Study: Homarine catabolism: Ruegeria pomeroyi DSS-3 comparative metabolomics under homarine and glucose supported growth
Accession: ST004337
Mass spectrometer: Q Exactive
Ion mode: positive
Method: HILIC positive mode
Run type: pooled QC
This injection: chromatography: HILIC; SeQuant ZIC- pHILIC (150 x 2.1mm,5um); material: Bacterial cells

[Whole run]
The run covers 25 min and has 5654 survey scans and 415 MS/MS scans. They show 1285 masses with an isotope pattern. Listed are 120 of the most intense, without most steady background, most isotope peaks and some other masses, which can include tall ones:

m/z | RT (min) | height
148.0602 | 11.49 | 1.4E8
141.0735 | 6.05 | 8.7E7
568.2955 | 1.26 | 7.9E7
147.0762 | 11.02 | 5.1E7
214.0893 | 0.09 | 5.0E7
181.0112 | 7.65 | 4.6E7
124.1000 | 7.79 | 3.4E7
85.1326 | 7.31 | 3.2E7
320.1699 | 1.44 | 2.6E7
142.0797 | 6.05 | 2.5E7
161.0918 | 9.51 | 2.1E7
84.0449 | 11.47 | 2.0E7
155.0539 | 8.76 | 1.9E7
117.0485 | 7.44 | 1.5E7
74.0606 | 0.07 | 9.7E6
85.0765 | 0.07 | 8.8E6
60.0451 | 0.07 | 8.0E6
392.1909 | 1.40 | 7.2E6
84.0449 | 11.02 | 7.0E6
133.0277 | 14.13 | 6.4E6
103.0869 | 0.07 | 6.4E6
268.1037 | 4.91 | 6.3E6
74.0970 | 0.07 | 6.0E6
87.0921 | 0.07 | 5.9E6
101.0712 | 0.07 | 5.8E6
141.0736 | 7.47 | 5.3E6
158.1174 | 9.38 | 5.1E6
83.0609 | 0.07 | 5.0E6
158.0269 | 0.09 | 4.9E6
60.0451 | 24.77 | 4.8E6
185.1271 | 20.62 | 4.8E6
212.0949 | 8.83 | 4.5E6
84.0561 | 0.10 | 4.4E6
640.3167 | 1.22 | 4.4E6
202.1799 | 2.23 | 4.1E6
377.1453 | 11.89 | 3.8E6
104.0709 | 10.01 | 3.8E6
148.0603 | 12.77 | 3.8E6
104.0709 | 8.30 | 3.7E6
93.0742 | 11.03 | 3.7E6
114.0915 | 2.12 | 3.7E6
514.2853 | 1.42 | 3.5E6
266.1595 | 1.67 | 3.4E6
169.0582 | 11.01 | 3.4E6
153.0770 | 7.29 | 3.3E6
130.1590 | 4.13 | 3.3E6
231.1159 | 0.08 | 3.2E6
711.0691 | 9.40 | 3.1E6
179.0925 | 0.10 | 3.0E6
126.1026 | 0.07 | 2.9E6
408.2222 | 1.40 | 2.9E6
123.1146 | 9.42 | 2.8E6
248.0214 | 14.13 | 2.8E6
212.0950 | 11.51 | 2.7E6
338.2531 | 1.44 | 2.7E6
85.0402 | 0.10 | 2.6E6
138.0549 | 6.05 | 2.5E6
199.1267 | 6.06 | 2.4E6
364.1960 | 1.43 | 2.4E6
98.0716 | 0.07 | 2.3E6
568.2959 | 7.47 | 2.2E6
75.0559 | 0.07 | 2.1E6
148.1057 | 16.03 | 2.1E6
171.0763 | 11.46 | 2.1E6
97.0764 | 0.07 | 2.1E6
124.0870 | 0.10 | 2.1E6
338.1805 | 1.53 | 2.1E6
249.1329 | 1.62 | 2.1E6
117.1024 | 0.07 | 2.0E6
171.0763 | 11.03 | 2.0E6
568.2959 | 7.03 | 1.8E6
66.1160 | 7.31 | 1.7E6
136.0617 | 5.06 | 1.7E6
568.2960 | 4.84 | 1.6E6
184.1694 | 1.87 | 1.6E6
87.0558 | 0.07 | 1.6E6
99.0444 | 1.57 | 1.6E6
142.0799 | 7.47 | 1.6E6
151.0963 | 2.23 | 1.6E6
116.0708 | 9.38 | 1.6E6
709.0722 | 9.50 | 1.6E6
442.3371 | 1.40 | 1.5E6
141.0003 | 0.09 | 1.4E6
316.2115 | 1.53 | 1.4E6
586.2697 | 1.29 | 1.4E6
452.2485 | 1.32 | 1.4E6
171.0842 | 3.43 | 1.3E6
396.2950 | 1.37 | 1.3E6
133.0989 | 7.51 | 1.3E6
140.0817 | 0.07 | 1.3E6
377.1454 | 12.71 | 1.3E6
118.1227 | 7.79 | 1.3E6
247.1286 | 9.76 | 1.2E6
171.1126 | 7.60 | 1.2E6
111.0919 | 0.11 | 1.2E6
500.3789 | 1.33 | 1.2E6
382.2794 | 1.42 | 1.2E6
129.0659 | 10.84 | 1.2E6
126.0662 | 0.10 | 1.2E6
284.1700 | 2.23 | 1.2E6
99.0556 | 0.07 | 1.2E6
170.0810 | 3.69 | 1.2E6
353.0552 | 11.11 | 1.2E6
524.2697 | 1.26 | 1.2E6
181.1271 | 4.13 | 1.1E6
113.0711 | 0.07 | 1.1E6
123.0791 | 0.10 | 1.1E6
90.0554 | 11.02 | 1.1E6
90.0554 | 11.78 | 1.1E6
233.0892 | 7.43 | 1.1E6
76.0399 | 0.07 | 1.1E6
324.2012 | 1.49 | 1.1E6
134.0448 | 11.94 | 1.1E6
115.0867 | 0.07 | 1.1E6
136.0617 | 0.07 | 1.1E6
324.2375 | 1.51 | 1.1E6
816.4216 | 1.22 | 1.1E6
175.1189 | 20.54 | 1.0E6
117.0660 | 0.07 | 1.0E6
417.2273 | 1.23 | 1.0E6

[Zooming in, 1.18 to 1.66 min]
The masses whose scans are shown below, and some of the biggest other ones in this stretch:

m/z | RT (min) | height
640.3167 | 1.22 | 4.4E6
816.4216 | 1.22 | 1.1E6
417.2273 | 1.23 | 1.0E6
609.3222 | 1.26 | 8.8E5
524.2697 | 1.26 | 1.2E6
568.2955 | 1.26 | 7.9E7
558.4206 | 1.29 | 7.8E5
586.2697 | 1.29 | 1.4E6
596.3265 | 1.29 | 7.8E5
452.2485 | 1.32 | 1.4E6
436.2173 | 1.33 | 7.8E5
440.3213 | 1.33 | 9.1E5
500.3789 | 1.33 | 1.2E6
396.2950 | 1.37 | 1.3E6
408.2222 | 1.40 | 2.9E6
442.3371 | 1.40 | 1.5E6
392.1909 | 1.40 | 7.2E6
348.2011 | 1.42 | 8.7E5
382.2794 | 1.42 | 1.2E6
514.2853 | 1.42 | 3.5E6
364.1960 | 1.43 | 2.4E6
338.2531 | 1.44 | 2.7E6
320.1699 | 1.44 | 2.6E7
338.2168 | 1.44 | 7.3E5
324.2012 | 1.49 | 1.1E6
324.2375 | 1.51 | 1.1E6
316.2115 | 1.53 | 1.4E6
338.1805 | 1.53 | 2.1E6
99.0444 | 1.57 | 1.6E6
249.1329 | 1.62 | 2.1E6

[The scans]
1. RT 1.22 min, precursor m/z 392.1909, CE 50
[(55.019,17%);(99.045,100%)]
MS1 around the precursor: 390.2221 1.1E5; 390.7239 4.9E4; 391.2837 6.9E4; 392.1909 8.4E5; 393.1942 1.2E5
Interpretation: Ion C17H30NO9+, likely [M+NH4]+ of C17H26O9; structure open. Likely class: Carboxylic acids and derivatives.
Annotated peaks: 55.019 C3H3O+; 99.045 C5H7O2+
Structure candidates for C17H26O9 [M+NH4]+, most likely first: 17% C=CC(=O)OCCOCCOCCOCCOC(=O)CCOC(=O)C=C (in silico); 83% something else

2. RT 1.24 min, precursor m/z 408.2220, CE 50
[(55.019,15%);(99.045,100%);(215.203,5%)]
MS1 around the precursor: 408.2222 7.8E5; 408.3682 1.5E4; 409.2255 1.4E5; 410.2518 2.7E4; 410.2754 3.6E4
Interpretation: [M+NH4]+ of C18H30O9; best candidate, uncertain: C=CC(=O)OCCOCCOCCOCCOCCOCCOC(=O)C=C. Likely class: Carboxylic acids and derivatives.
Annotated peaks: 55.019 C3H3O+; 99.045 C5H7O2+
Structure candidates for C18H30O9 [M+NH4]+, most likely first: 63% C=CC(=O)OCCOCCOCCOCCOCCOCCOC(=O)C=C; 5% C=CC(=O)OC(C)OCCOCCOCCOCCOC(C)OC(=O)C=C; 32% something else

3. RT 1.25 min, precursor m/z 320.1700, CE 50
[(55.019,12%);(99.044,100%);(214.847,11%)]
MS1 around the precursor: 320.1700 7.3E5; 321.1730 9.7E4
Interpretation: [M+NH4]+ of C14H22O7; best candidate, uncertain: Tetraethylene glycol diacrylate, C=CC(=O)OCCOCCOCCOCCOC(=O)C=C.
Annotated peaks: 55.019 C3H3O+; 99.044 C5H7O2+
Structure candidates for C14H22O7 [M+NH4]+, most likely first: 66% Tetraethylene glycol diacrylate, C=CC(=O)OCCOCCOCCOCCOC(=O)C=C; 3% C=CC(=O)OCCOCCOC(C)OCCOC(=O)C=C; 31% something else

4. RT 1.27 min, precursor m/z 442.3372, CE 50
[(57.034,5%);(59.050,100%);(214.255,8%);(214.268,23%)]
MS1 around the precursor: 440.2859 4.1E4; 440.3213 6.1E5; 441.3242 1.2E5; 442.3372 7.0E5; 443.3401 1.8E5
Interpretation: Likely PPG (7), CC(O)COC(C)COC(C)COC(C)COC(C)COC(C)COC(C)CO (C21H44O8, [M+NH4]+). Likely class: Organooxygen compounds. A better scan would help confirm this.
Annotated peaks: 57.034 C3H5O+; 59.050 C3H7O+
Structure candidates for C21H44O8 [M+NH4]+, most likely first: 80% PPG (7), CC(O)COC(C)COC(C)COC(C)COC(C)COC(C)COC(C)CO; 3% CC(O)COCC(C)OCC(C)OCC(C)OCC(C)OCC(C)OCC(C)O; 17% something else

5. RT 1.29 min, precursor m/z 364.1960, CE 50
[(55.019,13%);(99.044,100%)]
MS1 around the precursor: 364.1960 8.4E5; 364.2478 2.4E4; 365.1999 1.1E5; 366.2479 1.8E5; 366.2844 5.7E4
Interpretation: Likely C=CC(=O)OCCOCCOCCOCCOCCOC(=O)C=C (C16H26O8, [M+NH4]+). Likely class: Carboxylic acids and derivatives.
Annotated peaks: 55.019 C3H3O+; 99.044 C5H7O2+
Structure candidates for C16H26O8 [M+NH4]+, most likely first: 77% C=CC(=O)OCCOCCOCCOCCOCCOC(=O)C=C; 23% something else

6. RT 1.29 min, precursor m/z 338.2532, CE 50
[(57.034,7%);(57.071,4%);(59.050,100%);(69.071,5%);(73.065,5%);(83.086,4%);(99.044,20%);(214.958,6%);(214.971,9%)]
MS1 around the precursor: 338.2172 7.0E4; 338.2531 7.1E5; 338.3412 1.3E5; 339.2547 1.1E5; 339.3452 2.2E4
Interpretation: Ion C16H36NO6+, likely [M+NH4]+ of C16H32O6; structure open.
Annotated peaks: 57.034 C3H5O+; 57.071 C4H9+; 59.050 C3H7O+; 69.071 C5H9+; 73.065 C4H9O+; 83.086 C6H11+; 99.044 C5H7O2+

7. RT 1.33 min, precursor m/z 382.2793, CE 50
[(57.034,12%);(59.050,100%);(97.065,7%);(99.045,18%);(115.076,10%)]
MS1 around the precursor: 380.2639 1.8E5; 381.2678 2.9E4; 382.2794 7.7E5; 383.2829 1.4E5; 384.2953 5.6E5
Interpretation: Ion C18H40NO7+, likely [M+NH4]+ of C18H36O7; structure open.
Annotated peaks: 57.034 C3H5O+; 59.050 C3H7O+; 97.065 C6H9O+; 99.045 C5H7O2+; 115.076 C6H11O2+

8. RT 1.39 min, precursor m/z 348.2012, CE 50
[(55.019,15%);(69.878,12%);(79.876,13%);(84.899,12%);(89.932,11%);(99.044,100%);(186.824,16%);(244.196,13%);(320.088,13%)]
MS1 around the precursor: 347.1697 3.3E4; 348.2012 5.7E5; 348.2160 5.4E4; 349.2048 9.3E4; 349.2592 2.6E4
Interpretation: Best ion formula, uncertain: C16H30NO7+.
Annotated peaks: 55.019 C3H3O+; 99.044 C5H7O2+

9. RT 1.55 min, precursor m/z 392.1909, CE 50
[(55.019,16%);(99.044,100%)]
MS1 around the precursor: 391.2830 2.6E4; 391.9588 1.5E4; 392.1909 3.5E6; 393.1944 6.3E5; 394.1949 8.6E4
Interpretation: Ion C17H30NO9+, likely [M+NH4]+ of C17H26O9; structure open. Likely class: Carboxylic acids and derivatives.
Annotated peaks: 55.019 C3H3O+; 99.044 C5H7O2+
Structure candidates for C17H26O9 [M+NH4]+, most likely first: 17% C=CC(=O)OCCOCCOCCOCCOC(=O)CCOC(=O)C=C (in silico); 83% something else

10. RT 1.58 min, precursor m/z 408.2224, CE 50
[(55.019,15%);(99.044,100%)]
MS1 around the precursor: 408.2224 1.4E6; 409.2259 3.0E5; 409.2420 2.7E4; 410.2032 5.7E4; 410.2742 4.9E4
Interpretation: [M+NH4]+ of C18H30O9; best candidate, uncertain: C=CC(=O)OCCOCCOCCOCCOCCOCCOC(=O)C=C. Likely class: Carboxylic acids and derivatives.
Annotated peaks: 55.019 C3H3O+; 99.044 C5H7O2+
Structure candidates for C18H30O9 [M+NH4]+, most likely first: 63% C=CC(=O)OCCOCCOCCOCCOCCOCCOC(=O)C=C; 5% C=CC(=O)OC(C)OCCOCCOCCOCCOC(C)OC(=O)C=C; 32% something else

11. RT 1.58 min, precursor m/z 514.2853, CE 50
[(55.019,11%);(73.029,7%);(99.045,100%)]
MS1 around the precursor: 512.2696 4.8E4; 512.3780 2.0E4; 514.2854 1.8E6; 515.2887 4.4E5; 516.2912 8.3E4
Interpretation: Ion C22H44NO12+, likely [M+NH4]+ of C22H40O12; structure open. Likely class: Carboxylic acids and derivatives.
Annotated peaks: 55.019 C3H3O+; 73.029 C3H5O2+; 99.045 C5H7O2+
Structure candidates for C22H40O12 [M+NH4]+, most likely first: 6% C=CC(=O)OCCOCCOCCOCCOCCOCCOCCOCCOCCC(=O)O; 5% O=C1CCOCCOCCOCCOCCOC(=O)CCOCCOCCOCCOCCO1 (in silico); 89% something else

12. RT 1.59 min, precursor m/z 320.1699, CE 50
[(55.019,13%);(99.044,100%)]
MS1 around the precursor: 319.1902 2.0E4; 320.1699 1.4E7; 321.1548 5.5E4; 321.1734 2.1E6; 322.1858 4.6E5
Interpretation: Likely Tetraethylene glycol diacrylate, C=CC(=O)OCCOCCOCCOCCOC(=O)C=C (C14H22O7, [M+NH4]+).
Annotated peaks: 55.019 C3H3O+; 99.044 C5H7O2+
Structure candidates for C14H22O7 [M+NH4]+, most likely first: 74% Tetraethylene glycol diacrylate, C=CC(=O)OCCOCCOCCOCCOC(=O)C=C; 26% something else

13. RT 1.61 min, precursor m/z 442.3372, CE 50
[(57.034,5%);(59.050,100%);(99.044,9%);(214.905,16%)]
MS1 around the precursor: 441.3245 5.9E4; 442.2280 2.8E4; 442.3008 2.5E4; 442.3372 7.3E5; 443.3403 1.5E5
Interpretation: [M+NH4]+ of C21H44O8; best candidate, uncertain: PPG (7), CC(O)COC(C)COC(C)COC(C)COC(C)COC(C)COC(C)CO. Likely class: Organooxygen compounds.
Annotated peaks: 57.034 C3H5O+; 59.050 C3H7O+; 99.044 C5H7O2+
Structure candidates for C21H44O8 [M+NH4]+, most likely first: 61% PPG (7), CC(O)COC(C)COC(C)COC(C)COC(C)COC(C)COC(C)CO; 39% something else

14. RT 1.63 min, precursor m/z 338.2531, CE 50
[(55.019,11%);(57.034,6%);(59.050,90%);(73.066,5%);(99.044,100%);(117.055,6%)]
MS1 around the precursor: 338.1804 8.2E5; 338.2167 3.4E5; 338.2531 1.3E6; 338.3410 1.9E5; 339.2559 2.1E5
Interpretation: Ion C16H36NO6+, likely [M+NH4]+ of C16H32O6; structure open.
Annotated peaks: 55.019 C3H3O+; 57.034 C3H5O+; 59.050 C3H7O+; 73.066 C4H9O+; 99.044 C5H7O2+; 117.055 C5H9O3+

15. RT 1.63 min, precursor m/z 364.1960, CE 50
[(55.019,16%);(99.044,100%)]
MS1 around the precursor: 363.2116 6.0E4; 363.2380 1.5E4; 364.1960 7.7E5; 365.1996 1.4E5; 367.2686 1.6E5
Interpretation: Likely C=CC(=O)OCCOCCOCCOCCOCCOC(=O)C=C (C16H26O8, [M+NH4]+). Likely class: Carboxylic acids and derivatives.
Annotated peaks: 55.019 C3H3O+; 99.044 C5H7O2+
Structure candidates for C16H26O8 [M+NH4]+, most likely first: 77% C=CC(=O)OCCOCCOCCOCCOCCOC(=O)C=C; 23% something else

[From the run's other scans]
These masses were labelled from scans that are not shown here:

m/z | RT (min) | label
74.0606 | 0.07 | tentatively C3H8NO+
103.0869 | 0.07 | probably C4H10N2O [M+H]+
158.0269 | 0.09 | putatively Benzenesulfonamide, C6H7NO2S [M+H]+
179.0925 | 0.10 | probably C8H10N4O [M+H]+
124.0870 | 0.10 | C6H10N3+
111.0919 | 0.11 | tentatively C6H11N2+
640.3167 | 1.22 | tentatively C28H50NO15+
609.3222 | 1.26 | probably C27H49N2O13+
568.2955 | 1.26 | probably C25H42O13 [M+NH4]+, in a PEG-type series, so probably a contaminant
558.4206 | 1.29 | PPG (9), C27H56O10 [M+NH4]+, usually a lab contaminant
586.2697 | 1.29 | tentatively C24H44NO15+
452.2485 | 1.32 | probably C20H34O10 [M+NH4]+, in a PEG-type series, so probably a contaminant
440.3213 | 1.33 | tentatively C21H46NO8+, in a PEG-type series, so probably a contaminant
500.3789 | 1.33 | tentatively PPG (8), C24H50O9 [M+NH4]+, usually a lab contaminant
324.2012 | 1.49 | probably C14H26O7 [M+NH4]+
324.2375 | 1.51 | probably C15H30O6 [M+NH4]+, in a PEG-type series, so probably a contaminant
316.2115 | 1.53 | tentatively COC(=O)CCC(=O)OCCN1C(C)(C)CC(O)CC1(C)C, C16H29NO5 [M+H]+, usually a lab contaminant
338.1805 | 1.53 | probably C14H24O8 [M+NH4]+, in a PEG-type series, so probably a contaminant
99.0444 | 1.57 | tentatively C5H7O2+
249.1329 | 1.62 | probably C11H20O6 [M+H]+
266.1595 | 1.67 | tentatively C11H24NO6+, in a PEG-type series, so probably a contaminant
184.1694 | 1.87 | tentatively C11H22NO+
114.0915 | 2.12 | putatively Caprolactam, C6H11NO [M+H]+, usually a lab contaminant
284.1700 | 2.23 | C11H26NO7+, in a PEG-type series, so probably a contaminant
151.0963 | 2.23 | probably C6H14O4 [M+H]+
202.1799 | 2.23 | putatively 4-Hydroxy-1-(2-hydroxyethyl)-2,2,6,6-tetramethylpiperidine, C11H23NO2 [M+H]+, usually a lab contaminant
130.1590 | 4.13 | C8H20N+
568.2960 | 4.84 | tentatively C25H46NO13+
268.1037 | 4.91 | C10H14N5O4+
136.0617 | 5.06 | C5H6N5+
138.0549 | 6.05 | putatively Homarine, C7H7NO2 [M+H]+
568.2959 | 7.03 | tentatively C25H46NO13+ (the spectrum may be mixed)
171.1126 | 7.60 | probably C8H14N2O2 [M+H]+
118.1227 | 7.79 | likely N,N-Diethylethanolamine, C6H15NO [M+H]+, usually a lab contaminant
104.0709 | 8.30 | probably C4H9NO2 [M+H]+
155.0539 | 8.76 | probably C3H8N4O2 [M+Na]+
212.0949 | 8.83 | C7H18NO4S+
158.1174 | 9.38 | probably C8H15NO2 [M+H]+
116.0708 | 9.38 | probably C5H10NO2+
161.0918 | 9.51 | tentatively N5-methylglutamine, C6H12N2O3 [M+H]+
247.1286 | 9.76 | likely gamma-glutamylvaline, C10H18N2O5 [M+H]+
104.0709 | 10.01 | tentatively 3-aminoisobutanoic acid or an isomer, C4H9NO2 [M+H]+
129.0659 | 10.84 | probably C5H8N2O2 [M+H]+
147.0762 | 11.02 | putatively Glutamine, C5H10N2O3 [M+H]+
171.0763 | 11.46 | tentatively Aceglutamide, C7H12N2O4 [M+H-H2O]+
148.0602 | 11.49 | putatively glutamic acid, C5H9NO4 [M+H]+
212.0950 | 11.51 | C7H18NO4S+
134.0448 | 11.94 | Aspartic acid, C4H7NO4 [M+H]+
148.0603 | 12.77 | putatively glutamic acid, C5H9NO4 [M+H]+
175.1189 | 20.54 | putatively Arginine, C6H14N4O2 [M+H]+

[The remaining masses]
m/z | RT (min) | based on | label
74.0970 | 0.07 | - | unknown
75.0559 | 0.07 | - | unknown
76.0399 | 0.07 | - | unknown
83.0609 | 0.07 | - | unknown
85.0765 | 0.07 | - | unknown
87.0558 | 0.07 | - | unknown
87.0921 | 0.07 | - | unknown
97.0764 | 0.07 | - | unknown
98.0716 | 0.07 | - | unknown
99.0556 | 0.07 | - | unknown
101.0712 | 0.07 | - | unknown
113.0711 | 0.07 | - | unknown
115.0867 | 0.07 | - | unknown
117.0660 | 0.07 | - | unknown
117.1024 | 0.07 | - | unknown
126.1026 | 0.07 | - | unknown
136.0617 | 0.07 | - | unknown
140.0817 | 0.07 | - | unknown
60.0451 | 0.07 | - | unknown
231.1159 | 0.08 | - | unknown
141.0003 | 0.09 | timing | probably [M+H-NH3]+ of the molecule that gives 158.0269 (putatively Benzenesulfonamide)
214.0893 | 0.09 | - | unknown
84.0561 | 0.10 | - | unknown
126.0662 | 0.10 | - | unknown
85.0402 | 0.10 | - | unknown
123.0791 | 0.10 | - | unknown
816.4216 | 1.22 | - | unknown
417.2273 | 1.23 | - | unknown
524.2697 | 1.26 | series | probably a PEG-type polymer or detergent, in a series with steps of C2H4O
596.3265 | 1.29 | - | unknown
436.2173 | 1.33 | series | probably a PEG-type polymer or detergent, in a series with steps of C2H4O
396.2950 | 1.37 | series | probably a PEG-type polymer or detergent, in a series with steps of C2H4O
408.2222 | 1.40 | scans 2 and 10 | tentatively C=CC(=O)OCCOCCOCCOCCOCCOCCOC(=O)C=C, C18H30O9 [M+NH4]+, usually a lab contaminant
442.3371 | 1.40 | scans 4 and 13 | likely PPG (7), C21H44O8 [M+NH4]+, usually a lab contaminant
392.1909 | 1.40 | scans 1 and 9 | probably C17H26O9 [M+NH4]+, in a PEG-type series, so probably a contaminant
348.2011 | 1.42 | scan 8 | tentatively C16H30NO7+
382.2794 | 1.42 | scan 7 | probably C18H36O7 [M+NH4]+, in a PEG-type series, so probably a contaminant
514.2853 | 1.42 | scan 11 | probably C22H40O12 [M+NH4]+, in a PEG-type series, so probably a contaminant
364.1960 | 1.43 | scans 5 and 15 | likely C=CC(=O)OCCOCCOCCOCCOCCOC(=O)C=C, C16H26O8 [M+NH4]+, usually a lab contaminant
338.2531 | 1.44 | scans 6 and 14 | probably C16H32O6 [M+NH4]+, in a PEG-type series, so probably a contaminant
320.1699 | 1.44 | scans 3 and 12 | likely Tetraethylene glycol diacrylate, C14H22O7 [M+NH4]+, usually a lab contaminant
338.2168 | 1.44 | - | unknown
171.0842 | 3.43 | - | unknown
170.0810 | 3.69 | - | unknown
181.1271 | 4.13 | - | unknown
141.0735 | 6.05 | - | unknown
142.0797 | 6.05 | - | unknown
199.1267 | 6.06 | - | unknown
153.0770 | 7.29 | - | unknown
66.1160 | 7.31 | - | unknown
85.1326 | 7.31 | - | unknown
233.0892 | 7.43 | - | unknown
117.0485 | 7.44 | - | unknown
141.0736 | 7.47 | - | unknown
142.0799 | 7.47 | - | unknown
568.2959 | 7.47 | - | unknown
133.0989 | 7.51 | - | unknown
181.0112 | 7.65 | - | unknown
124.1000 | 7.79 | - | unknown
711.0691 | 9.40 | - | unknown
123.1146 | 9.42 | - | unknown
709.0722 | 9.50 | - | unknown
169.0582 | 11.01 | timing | probably [M+Na]+ of the molecule that gives 147.0762 (putatively Glutamine)
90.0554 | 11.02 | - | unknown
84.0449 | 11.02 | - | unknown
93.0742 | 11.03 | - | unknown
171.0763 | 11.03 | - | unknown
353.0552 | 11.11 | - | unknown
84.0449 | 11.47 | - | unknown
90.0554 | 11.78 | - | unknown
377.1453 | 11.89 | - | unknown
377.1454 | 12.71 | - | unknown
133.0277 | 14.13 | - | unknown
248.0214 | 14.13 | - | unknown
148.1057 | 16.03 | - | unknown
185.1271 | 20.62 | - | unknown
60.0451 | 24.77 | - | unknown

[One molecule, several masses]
- At 0.09 min, 2 masses probably come from one molecule, putatively Benzenesulfonamide (C6H7NO2S): 158.0269 [M+H]+ and 141.0003 [M+H-NH3]+.
- At 11.02 min, 2 masses probably come from one molecule, putatively Glutamine (C5H10N2O3): 147.0762 [M+H]+ and 169.0582 [M+Na]+.